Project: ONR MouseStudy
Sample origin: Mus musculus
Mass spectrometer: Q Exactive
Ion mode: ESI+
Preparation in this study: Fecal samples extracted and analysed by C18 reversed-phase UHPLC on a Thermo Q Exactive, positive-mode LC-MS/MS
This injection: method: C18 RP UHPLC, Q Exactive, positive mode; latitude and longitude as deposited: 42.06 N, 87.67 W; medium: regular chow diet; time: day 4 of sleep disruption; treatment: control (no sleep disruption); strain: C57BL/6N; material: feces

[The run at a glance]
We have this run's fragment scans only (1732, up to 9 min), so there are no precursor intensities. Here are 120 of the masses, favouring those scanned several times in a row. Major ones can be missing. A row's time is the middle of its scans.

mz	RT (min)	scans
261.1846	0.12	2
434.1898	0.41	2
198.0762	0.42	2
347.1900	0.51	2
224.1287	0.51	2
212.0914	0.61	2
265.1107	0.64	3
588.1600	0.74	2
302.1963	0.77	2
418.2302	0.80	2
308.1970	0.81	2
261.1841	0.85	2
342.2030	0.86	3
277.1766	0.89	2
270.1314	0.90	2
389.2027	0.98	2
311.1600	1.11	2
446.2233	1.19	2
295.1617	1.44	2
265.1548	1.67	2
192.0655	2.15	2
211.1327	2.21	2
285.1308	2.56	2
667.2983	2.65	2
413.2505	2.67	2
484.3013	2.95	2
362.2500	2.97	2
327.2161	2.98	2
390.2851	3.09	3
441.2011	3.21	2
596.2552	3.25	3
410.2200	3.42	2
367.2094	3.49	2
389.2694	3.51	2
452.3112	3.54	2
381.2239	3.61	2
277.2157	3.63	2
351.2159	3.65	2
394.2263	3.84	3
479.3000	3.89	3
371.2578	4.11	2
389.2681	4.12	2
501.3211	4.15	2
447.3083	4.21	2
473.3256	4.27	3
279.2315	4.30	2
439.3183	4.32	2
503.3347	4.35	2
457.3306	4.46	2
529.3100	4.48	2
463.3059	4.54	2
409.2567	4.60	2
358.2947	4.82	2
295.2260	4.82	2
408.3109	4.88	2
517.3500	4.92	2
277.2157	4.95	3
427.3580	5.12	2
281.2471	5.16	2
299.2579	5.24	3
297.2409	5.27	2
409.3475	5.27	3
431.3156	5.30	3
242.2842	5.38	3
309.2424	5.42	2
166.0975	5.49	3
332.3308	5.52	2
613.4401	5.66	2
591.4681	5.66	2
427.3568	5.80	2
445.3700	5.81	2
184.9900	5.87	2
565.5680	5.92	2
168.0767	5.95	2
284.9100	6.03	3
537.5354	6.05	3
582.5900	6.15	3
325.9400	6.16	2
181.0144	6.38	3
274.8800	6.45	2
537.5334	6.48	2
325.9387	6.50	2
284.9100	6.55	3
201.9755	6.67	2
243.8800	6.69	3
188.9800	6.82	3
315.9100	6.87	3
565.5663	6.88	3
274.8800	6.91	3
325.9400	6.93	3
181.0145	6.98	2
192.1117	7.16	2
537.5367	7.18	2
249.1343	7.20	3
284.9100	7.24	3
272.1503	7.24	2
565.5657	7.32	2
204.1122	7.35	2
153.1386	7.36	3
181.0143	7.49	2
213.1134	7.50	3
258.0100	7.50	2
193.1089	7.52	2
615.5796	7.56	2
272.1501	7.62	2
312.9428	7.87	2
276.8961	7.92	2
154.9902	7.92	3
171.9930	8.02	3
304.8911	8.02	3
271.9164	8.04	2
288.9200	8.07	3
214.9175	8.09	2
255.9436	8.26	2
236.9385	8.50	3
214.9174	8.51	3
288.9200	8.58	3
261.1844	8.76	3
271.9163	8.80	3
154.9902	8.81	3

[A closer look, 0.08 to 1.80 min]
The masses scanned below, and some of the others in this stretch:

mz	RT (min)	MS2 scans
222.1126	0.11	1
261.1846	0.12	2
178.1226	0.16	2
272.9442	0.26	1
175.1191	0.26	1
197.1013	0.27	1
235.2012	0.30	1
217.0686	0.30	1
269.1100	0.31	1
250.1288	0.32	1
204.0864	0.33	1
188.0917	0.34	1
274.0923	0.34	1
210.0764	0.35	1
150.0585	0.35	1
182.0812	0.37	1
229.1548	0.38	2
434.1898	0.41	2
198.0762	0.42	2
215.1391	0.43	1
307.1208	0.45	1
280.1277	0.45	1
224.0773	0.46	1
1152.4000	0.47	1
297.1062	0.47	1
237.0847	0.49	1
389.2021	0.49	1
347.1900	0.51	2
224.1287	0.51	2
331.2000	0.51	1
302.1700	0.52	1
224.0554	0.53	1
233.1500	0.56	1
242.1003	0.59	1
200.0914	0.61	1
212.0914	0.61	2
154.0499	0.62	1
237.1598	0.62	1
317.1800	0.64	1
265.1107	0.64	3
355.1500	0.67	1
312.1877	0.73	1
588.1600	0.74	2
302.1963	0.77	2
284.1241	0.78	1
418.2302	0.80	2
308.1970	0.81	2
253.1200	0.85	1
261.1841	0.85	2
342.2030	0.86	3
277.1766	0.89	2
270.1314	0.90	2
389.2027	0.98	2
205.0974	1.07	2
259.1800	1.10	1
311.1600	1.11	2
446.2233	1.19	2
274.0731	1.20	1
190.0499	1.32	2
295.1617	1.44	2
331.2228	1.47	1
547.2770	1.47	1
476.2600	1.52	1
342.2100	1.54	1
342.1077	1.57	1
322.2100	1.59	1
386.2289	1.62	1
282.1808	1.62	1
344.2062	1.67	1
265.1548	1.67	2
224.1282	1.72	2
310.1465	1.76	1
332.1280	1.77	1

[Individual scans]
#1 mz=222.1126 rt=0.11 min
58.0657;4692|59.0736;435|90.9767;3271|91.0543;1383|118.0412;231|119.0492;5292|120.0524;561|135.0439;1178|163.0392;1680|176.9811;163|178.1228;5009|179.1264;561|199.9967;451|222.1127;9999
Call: Composition C12H16NO3+; not identified further. Estimated probability 1.00.
Structure candidates for C12H16NO3 [M]+, most likely first:
- C[N+](C)(C)CC(=O)c1ccc(C(=O)O)cc1 (in silico), p=0.09
- C[N+](C)(C)C(C(=O)O)C(=O)c1ccccc1 (in silico), p=0.07
- not listed, p=0.84
Peak assignments:
- 222.1127 = C12H16NO3+ precursor
- 178.1228 = C11H16NO+
- 163.0392 = C9H7O3+
- 135.0439 = C8H7O2+
- 119.0492 = C8H7O+
- 91.0543 = C7H7+
- 58.0657 = C3H8N+

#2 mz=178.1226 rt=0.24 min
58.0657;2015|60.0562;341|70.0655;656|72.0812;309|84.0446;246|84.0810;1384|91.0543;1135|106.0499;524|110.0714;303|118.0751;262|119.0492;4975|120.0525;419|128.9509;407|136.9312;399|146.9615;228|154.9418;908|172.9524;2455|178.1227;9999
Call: Composition C11H16NO+; not identified further. Estimated probability 0.99. Class: Benzene and substituted derivatives.
Structure candidates for C11H16NO [M]+, most likely first:
- (2-formylphenyl)methyl-trimethylazanium, C[N+](C)(C)Cc1ccccc1C=O, p=0.28
- (3-formylphenyl)methyl-trimethylazanium, C[N+](C)(C)Cc1cccc(C=O)c1, p=0.22
- trimethyl(phenacyl)azanium, C[N+](C)(C)CC(=O)c1ccccc1, p=0.10
- not listed, p=0.40
Peak assignments:
- 178.1227 = C11H16NO+ precursor
- 119.0492 = C8H7O+
- 91.0543 = C7H7+
- 84.0810 = C5H10N+
- 84.0446 = C4H6NO+
- 72.0812 = C4H10N+
- 70.0655 = C4H8N+
- 58.0657 = C3H8N+

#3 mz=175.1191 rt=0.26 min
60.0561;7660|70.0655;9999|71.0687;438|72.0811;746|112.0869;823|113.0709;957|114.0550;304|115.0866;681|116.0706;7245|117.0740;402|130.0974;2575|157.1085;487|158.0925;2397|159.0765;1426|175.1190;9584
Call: Putatively Arginine (C6H14N4O2, [M+H]+): N=C(N)NCCCC(N)C(=O)O.
Peak assignments:
- 175.1190 = C6H15N4O2+ precursor
- 158.0925 = C6H12N3O2+
- 157.1085 = C6H13N4O+
- 130.0974 = C5H12N3O+
- 116.0706 = C5H10NO2+
- 115.0866 = C5H11N2O+
- 113.0709 = C5H9N2O+
- 112.0869 = C5H10N3+
- 72.0811 = C4H10N+
- 70.0655 = C4H8N+

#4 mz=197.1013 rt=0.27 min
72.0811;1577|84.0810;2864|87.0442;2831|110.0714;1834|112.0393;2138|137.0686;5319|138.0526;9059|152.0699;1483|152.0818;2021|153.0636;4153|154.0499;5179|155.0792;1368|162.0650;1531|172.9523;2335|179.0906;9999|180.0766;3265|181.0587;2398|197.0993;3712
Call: Elutes with scan 3, and the two masses fit one molecule, C6H14N4O2, as [M+H]+ there and [M+Na]+ here. So this ion is probably C6H14N4NaO2+.
Structure candidates for C6H14N4O2 [M+Na]+, most likely first:
- Arginine, NC(N)=NCCCC(N)C(=O)O, p=0.11
- not listed, p=0.89
Peak assignments:
- 197.0993 = C6H14N4NaO2+ precursor
- 179.0906 = C6H12N4NaO+
- 155.0792 = C5H12N2NaO2+
- 153.0636 = C5H10N2NaO2+
- 138.0526 = C5H9NNaO2+
- 137.0686 = C5H10N2NaO+
- 112.0393 = C5H6NO2+
- 110.0714 = C5H8N3+
- 87.0442 = C4H7O2+
- 84.0810 = C5H10N+
- 72.0811 = C4H10N+

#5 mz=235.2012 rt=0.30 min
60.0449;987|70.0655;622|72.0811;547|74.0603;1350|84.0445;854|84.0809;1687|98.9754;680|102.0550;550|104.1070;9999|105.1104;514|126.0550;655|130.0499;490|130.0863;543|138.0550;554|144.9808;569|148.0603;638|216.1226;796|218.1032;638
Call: Low-mass fragments fit 104.1070 C5H14NO+, 74.0603 C3H8NO+, 72.0811 C4H10N+, 60.0449 C2H6NO+. Tentative formulas, best first: C11H27N2O3+ 0.16.

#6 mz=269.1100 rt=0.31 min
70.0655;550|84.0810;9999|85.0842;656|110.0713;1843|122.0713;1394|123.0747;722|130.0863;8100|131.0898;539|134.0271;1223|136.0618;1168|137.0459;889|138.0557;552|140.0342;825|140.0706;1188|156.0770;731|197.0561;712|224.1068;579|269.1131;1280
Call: Ion C10H18N2NaO5+, likely [M+Na]+ of C10H18N2O5; structure open. Estimated probability 0.91. Class: Carboxylic acids and derivatives. This ion alone may not settle the call.
Peak assignments:
- 269.1131 = C10H18N2NaO5+ precursor
- 140.0706 = C7H10NO2+
- 140.0342 = C6H6NO3+
- 138.0557 = C7H8NO2+
- 130.0863 = C6H12NO2+
- 84.0810 = C5H10N+
- 70.0655 = C4H8N+

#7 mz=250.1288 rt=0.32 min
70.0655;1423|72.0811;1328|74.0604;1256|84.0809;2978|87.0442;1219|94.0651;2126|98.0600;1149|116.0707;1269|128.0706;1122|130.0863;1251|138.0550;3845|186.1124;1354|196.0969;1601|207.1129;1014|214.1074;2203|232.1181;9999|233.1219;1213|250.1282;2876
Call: Ion C10H20NO6+, likely [M+H]+ of C10H19NO6; structure open. Estimated probability 0.92.
Peak assignments:
- 250.1282 = C10H20NO6+ precursor
- 232.1181 = C10H18NO5+
- 214.1074 = C10H16NO4+
- 196.0969 = C10H14NO3+
- 186.1124 = C9H16NO3+
- 138.0550 = C7H8NO2+
- 130.0863 = C6H12NO2+
- 128.0706 = C6H10NO2+
- 116.0707 = C5H10NO2+
- 98.0600 = C5H8NO+
- 94.0651 = C6H8N+
- 87.0442 = C4H7O2+
- 84.0809 = C5H10N+
- 74.0604 = C3H8NO+
- 72.0811 = C4H10N+
- 70.0655 = C4H8N+

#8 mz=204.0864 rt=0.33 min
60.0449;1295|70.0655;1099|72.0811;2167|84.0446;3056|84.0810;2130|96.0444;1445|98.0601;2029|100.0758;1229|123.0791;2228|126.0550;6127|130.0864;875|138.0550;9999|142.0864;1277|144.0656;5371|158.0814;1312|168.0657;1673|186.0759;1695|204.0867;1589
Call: Composition C8H14NO5+; not identified further. Estimated probability 1.00. Class: Organooxygen compounds. Possibly formed in the source.
Peak assignments:
- 204.0867 = C8H14NO5+ precursor
- 186.0759 = C8H12NO4+
- 168.0657 = C8H10NO3+
- 158.0814 = C7H12NO3+
- 144.0656 = C6H10NO3+
- 142.0864 = C7H12NO2+
- 138.0550 = C7H8NO2+
- 130.0864 = C6H12NO2+
- 126.0550 = C6H8NO2+
- 100.0758 = C5H10NO+
- 98.0601 = C5H8NO+
- 96.0444 = C5H6NO+
- 84.0810 = C5H10N+
- 84.0446 = C4H6NO+
- 72.0811 = C4H10N+
- 70.0655 = C4H8N+
- 60.0449 = C2H6NO+

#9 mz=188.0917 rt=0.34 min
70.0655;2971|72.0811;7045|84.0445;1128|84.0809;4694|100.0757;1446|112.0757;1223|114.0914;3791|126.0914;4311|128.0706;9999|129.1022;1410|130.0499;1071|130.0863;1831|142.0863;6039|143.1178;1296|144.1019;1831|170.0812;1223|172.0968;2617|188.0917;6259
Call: Ion C8H14NO4+, likely [M+H]+ of C8H13NO4; structure open. Estimated probability 0.86.
Peak assignments:
- 188.0917 = C8H14NO4+ precursor
- 170.0812 = C8H12NO3+
- 144.1019 = C7H14NO2+
- 142.0863 = C7H12NO2+
- 130.0863 = C6H12NO2+
- 130.0499 = C5H8NO3+
- 128.0706 = C6H10NO2+
- 126.0914 = C7H12NO+
- 114.0914 = C6H12NO+
- 112.0757 = C6H10NO+
- 100.0757 = C5H10NO+
- 84.0809 = C5H10N+
- 84.0445 = C4H6NO+
- 72.0811 = C4H10N+
- 70.0655 = C4H8N+

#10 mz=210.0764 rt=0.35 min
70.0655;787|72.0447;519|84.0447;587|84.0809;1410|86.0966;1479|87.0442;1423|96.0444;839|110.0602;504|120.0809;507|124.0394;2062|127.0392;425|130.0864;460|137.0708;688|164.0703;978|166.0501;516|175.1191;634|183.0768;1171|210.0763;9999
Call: Composition C10H12NO4+; not identified further. Estimated probability 0.97.
Peak assignments:
- 210.0763 = C10H12NO4+ precursor
- 166.0501 = C8H8NO3+
- 164.0703 = C9H10NO2+
- 127.0392 = C6H7O3+
- 124.0394 = C6H6NO2+
- 120.0809 = C8H10N+
- 110.0602 = C6H8NO+
- 96.0444 = C5H6NO+
- 87.0442 = C4H7O2+
- 84.0447 = C4H6NO+
- 72.0447 = C3H6NO+
- 70.0655 = C4H8N+

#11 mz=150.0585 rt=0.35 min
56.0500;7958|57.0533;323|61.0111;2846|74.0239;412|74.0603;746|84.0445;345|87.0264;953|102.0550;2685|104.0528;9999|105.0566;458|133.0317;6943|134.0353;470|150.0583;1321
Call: Neutral formula C5H11NO2S ([M+H]+); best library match Methionine, SMILES CSCCC(N)C(=O)O.
Peak assignments:
- 150.0583 = C5H12NO2S+ precursor
- 133.0317 = C5H9O2S+
- 104.0528 = C4H10NS+
- 102.0550 = C4H8NO2+
- 87.0264 = C4H7S+
- 84.0445 = C4H6NO+
- 74.0603 = C3H8NO+
- 74.0239 = C2H4NO2+
- 61.0111 = C2H5S+
- 56.0500 = C3H6N+

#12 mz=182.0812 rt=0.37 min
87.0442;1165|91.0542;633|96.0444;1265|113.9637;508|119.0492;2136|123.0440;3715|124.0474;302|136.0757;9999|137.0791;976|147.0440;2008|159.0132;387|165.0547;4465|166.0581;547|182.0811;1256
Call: Neutral formula C9H11NO3 ([M+H]+); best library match Tyrosine, SMILES NC(Cc1ccc(O)cc1)C(=O)O. Class: Carboxylic acids and derivatives.
Peak assignments:
- 182.0811 = C9H12NO3+ precursor
- 165.0547 = C9H9O3+
- 147.0440 = C9H7O2+
- 136.0757 = C8H10NO+
- 123.0440 = C7H7O2+
- 119.0492 = C8H7O+
- 91.0542 = C7H7+

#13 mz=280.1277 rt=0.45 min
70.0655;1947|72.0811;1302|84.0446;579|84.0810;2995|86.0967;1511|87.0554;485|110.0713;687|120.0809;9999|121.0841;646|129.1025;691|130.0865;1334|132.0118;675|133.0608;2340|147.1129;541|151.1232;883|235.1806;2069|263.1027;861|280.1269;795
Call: [M+H]+ of C13H17N3O4; a weak lead is Phe-Asn, NC(=O)CC(NC(=O)C(N)Cc1ccccc1)C(=O)O or something close to it. Estimated probability 0.58. Class: Carboxylic acids and derivatives.
Peak assignments:
- 280.1269 = C13H18N3O4+ precursor
- 263.1027 = C13H15N2O4+
- 151.1232 = C9H15N2+
- 133.0608 = C4H9N2O3+
- 130.0865 = C6H12NO2+
- 129.1025 = C6H13N2O+
- 120.0809 = C8H10N+
- 110.0713 = C5H8N3+
- 87.0554 = C3H7N2O+
- 86.0967 = C5H12N+
- 84.0810 = C5H10N+
- 84.0446 = C4H6NO+
- 72.0811 = C4H10N+
- 70.0655 = C4H8N+

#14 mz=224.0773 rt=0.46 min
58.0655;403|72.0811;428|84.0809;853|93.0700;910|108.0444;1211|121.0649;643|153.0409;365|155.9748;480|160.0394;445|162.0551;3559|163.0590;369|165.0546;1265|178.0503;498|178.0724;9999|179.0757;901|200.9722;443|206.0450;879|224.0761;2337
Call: Ion C8H10N5O3+, likely [M+H]+ of C8H9N5O3; structure open. Estimated probability 0.96.
Structure candidates for C8H9N5O3 [M+H]+, most likely first:
- 2-[(6-oxo-1,7-dihydropurin-2-yl)amino]propanoic acid, CC(Nc1nc2nc[nH]c2c(=O)[nH]1)C(=O)O, p=0.26
- not listed, p=0.74
Peak assignments:
- 224.0761 = C8H10N5O3+ precursor
- 178.0724 = C7H8N5O+
- 108.0444 = C6H6NO+
- 84.0809 = C5H10N+

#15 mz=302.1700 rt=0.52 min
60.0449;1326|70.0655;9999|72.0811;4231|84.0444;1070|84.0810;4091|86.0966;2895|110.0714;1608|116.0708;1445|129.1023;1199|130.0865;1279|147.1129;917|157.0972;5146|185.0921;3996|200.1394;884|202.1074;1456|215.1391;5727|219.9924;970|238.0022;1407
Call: Ion C13H24N3O5+, likely [M+H]+ of C13H23N3O5; structure open. Estimated probability 0.95.
Structure candidates for C13H23N3O5 [M+H]+, most likely first:
- Ser-Pro-Val, CC(C)C(NC(=O)C1CCCN1C(=O)C(N)CO)C(=O)O, p=0.15
- Ser-Val-Pro, CC(C)C(NC(=O)C(N)CO)C(=O)N1CCCC1C(=O)O, p=0.10
- Pro-Ser-Val, CC(C)C(NC(=O)C(CO)NC(=O)C1CCCN1)C(=O)O, p=0.07
- not listed, p=0.68
Peak assignments:
- 215.1391 = C10H19N2O3+
- 202.1074 = C9H16NO4+
- 200.1394 = C9H18N3O2+
- 185.0921 = C8H13N2O3+
- 157.0972 = C7H13N2O2+
- 147.1129 = C6H15N2O2+
- 130.0865 = C6H12NO2+
- 129.1023 = C6H13N2O+
- 116.0708 = C5H10NO2+
- 110.0714 = C5H8N3+
- 86.0966 = C5H12N+
- 84.0810 = C5H10N+
- 84.0444 = C4H6NO+
- 72.0811 = C4H10N+
- 70.0655 = C4H8N+
- 60.0449 = C2H6NO+

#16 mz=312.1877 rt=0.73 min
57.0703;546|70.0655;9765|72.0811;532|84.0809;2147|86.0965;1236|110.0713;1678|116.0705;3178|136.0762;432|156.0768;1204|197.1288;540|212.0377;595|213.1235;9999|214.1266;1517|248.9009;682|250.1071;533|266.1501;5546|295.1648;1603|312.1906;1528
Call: Low-mass fragments fit 116.0705 C5H10NO2+, 86.0965 C5H12N+, 84.0809 C5H10N+, 72.0811 C4H10N+, 70.0655 C4H8N+, 57.0703 C4H9+. Tentative formulas, best first: C13H27N3NaO4+ 0.25.

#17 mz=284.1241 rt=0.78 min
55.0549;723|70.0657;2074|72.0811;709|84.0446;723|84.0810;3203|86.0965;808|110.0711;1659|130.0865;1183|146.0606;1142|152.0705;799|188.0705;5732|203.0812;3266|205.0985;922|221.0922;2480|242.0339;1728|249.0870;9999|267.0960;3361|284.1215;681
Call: Tentative composition C12H18N3O5+. Estimated probability 0.87.
Peak assignments:
- 284.1215 = C12H18N3O5+ precursor
- 267.0960 = C12H15N2O5+
- 249.0870 = C12H13N2O4+
- 221.0922 = C11H13N2O3+
- 205.0985 = C11H13N2O2+
- 203.0812 = C11H11N2O2+
- 188.0705 = C11H10NO2+
- 152.0705 = C8H10NO2+
- 146.0606 = C9H8NO+
- 130.0865 = C6H12NO2+
- 110.0711 = C5H8N3+
- 86.0965 = C5H12N+
- 84.0810 = C5H10N+
- 84.0446 = C4H6NO+
- 72.0811 = C4H10N+
- 70.0657 = C4H8N+
- 55.0549 = C4H7+

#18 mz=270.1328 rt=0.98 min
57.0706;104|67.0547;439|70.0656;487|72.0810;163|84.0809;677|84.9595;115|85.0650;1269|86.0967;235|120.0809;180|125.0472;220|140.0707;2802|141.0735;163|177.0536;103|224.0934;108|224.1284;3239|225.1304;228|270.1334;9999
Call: Ion C13H20NO5+, likely [M+H]+ of C13H19NO5; structure open. Estimated probability 0.91.
Peak assignments:
- 270.1334 = C13H20NO5+ precursor
- 224.1284 = C12H18NO3+
- 140.0707 = C7H10NO2+
- 120.0809 = C8H10N+
- 86.0967 = C5H12N+
- 85.0650 = C5H9O+
- 84.0809 = C5H10N+
- 72.0810 = C4H10N+
- 70.0656 = C4H8N+
- 67.0547 = C5H7+

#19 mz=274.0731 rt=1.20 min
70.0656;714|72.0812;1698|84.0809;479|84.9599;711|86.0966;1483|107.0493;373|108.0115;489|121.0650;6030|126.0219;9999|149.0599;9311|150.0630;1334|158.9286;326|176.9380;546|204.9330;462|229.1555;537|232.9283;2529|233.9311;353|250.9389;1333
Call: Ion C11H16NO5S+, likely [M+H]+ of C11H15NO5S; structure open. Estimated probability 0.98. Class: Fatty Acyls.
Structure candidates for C11H15NO5S [M+H]+, most likely first:
- O=C(CCc1cccc(O)c1)NCCS(=O)(=O)O (in silico), p=0.19
- not listed, p=0.81
Peak assignments:
- 149.0599 = C9H9O2+
- 126.0219 = C2H8NO3S+
- 121.0650 = C8H9O+
- 108.0115 = C2H6NO2S+
- 86.0966 = C5H12N+
- 84.0809 = C5H10N+
- 72.0812 = C4H10N+
- 70.0656 = C4H8N+

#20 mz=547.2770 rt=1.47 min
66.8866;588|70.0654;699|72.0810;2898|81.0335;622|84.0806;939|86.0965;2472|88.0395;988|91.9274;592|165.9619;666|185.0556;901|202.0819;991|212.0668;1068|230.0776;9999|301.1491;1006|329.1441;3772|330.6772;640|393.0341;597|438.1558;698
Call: Low-mass fragments fit 88.0395 C3H6NO2+, 86.0965 C5H12N+, 84.0806 C5H10N+, 72.0810 C4H10N+, 70.0654 C4H8N+.

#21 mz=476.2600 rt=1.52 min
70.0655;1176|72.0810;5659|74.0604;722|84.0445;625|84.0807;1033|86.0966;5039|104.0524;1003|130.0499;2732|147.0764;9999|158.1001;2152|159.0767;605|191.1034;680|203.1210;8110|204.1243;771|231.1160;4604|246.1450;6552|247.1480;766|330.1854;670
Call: Low-mass fragments fit 147.0764 C5H11N2O3+, 130.0499 C5H8NO3+, 86.0966 C5H12N+, 84.0807 C5H10N+, 84.0445 C4H6NO+, 74.0604 C3H8NO+, 72.0810 C4H10N+, 70.0655 C4H8N+.

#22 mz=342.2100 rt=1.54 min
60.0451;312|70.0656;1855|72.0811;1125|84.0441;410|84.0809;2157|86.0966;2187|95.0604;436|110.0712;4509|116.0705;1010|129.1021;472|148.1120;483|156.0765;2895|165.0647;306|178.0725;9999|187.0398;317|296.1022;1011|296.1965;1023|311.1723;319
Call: Low-mass fragments fit 116.0705 C5H10NO2+, 86.0966 C5H12N+, 84.0809 C5H10N+, 72.0811 C4H10N+, 70.0656 C4H8N+.

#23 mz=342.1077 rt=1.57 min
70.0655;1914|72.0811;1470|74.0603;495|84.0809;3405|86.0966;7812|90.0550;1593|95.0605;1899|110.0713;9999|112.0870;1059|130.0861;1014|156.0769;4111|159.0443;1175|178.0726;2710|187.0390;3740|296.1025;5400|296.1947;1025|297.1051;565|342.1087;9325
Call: Ion C17H16N3O5+, likely [M+H]+ of C17H15N3O5; structure open. Estimated probability 0.73.
Peak assignments:
- 342.1087 = C17H16N3O5+ precursor
- 296.1025 = C16H14N3O3+
- 187.0390 = C11H7O3+
- 178.0726 = C9H10N2O2+•
- 159.0443 = C10H7O2+
- 156.0769 = C6H10N3O2+
- 112.0870 = C5H10N3+
- 110.0713 = C5H8N3+
- 95.0605 = C5H7N2+
- 90.0550 = C3H8NO2+
- 84.0809 = C5H10N+
- 74.0603 = C3H8NO+
- 70.0655 = C4H8N+

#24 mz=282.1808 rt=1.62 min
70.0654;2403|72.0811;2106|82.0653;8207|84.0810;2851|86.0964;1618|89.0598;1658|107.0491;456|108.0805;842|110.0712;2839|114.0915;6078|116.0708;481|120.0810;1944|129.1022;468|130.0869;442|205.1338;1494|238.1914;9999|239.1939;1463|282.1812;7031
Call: Level 4: C14H23N3O3 | [M+H]+.
Peak assignments:
- 282.1812 = C14H24N3O3+ precursor
- 238.1914 = C13H24N3O+
- 205.1338 = C12H17N2O+
- 130.0869 = C6H12NO2+
- 129.1022 = C6H13N2O+
- 120.0810 = C8H10N+
- 116.0708 = C5H10NO2+
- 114.0915 = C6H12NO+
- 110.0712 = C5H8N3+
- 108.0805 = C7H10N+
- 107.0491 = C7H7O+
- 86.0964 = C5H12N+
- 84.0810 = C5H10N+
- 82.0653 = C5H8N+
- 72.0811 = C4H10N+
- 70.0654 = C4H8N+

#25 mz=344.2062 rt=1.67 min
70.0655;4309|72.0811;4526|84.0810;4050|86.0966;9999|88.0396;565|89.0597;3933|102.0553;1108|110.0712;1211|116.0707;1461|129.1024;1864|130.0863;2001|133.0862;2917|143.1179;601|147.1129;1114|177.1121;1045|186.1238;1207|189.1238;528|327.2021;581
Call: Tentative composition C17H30NO6+. This ion alone may not settle the call. Estimated probability 0.57.
Peak assignments:
- 177.1121 = C8H17O4+
- 133.0862 = C6H13O3+
- 130.0863 = C6H12NO2+
- 116.0707 = C5H10NO2+
- 102.0553 = C4H8NO2+
- 89.0597 = C4H9O2+
- 88.0396 = C3H6NO2+
- 86.0966 = C5H12N+
- 84.0810 = C5H10N+
- 72.0811 = C4H10N+
- 70.0655 = C4H8N+

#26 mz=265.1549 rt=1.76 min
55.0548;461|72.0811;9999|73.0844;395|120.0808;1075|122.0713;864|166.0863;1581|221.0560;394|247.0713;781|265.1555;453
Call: Neutral formula C14H20N2O3 ([M+H]+); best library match Valylphenylalanine, SMILES C(N)(C(=O)NC(Cc1ccccc1)C(=O)O)C(C)C.
Peak assignments:
- 265.1555 = C14H21N2O3+ precursor
- 166.0863 = C9H12NO2+
- 120.0808 = C8H10N+ phenylalanine immonium
- 72.0811 = C4H10N+ valine immonium
- 55.0548 = C4H7+

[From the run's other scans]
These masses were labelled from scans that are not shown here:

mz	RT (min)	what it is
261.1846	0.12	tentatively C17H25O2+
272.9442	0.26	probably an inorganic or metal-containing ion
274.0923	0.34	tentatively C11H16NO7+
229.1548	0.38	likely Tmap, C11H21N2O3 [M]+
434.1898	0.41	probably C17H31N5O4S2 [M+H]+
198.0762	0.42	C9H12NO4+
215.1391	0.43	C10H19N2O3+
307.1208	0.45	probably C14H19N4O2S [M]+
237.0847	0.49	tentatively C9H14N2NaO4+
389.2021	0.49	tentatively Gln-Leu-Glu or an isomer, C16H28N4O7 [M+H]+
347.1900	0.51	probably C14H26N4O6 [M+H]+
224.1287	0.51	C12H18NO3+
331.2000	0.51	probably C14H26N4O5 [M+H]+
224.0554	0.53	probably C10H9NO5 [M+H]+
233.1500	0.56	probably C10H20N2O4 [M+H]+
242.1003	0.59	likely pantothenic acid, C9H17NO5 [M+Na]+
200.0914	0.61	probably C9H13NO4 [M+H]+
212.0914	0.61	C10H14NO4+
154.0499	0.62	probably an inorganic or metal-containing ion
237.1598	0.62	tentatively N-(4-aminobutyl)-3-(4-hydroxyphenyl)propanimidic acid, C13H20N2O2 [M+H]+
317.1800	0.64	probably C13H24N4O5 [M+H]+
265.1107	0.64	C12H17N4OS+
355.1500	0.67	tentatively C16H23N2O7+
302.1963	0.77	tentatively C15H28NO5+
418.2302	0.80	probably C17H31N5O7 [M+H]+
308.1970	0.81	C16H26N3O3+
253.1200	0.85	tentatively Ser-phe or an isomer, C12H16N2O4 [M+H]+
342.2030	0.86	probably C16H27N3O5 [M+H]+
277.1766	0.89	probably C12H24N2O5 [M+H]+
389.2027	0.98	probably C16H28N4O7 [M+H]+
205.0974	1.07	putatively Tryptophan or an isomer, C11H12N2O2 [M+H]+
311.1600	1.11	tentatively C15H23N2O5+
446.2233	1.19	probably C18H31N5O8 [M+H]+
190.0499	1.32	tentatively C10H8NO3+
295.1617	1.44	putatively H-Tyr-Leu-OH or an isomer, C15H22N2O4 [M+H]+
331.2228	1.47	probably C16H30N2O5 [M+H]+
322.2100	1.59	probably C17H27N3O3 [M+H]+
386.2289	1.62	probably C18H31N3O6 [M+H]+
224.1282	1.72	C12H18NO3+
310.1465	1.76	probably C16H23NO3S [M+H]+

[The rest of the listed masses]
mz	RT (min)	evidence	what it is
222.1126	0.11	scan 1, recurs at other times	C12H16NO3+ (perhaps background, or a peak's tail)
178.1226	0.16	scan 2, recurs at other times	C11H16NO+ (perhaps background, or a peak's tail)
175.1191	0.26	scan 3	putatively Arginine, C6H14N4O2 [M+H]+
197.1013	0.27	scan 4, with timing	probably [M+Na]+ of the molecule that gives 175.1191 (putatively Arginine)
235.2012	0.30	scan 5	no label
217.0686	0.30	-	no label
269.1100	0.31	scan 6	probably C10H18N2O5 [M+Na]+
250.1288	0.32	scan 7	probably C10H19NO6 [M+H]+
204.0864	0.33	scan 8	C8H14NO5+
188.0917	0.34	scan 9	probably C8H13NO4 [M+H]+
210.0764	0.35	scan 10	C10H12NO4+
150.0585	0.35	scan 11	putatively Methionine, C5H11NO2S [M+H]+
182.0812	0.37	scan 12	putatively Tyrosine, C9H11NO3 [M+H]+
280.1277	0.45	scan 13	tentatively Phe-Asn or an isomer, C13H17N3O4 [M+H]+
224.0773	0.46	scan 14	probably C8H9N5O3 [M+H]+
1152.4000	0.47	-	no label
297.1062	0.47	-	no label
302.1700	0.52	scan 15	probably C13H23N3O5 [M+H]+
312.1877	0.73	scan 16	no label
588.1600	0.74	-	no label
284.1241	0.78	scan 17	tentatively C12H18N3O5+
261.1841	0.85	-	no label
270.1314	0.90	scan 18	probably C13H19NO5 [M+H]+
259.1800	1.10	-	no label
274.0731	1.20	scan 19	probably C11H15NO5S [M+H]+
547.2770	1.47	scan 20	no label
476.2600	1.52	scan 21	no label
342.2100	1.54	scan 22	no label
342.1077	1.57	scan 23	probably C17H15N3O5 [M+H]+
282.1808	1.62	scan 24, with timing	probably [M+NH4]+ of the molecule that gives 265.1548 (putatively Valylphenylalanine)
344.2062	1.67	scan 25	tentatively C17H30NO6+
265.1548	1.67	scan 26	putatively Valylphenylalanine, C14H20N2O3 [M+H]+
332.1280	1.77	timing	probably [M+Na]+ of the molecule that gives 310.1465 (C16H23NO3S)

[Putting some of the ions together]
- At 0.26 min, 2 masses probably come from one molecule, putatively Arginine (C6H14N4O2): 175.1191 [M+H]+ and 197.1013 [M+Na]+.
- At 1.67 min, 2 masses probably come from one molecule, putatively Valylphenylalanine (C14H20N2O3): 265.1548 [M+H]+ and 282.1808 [M+NH4]+.
- At 1.76 min, 2 masses probably come from one molecule, C16H23NO3S: 310.1465 [M+H]+ and 332.1280 [M+Na]+.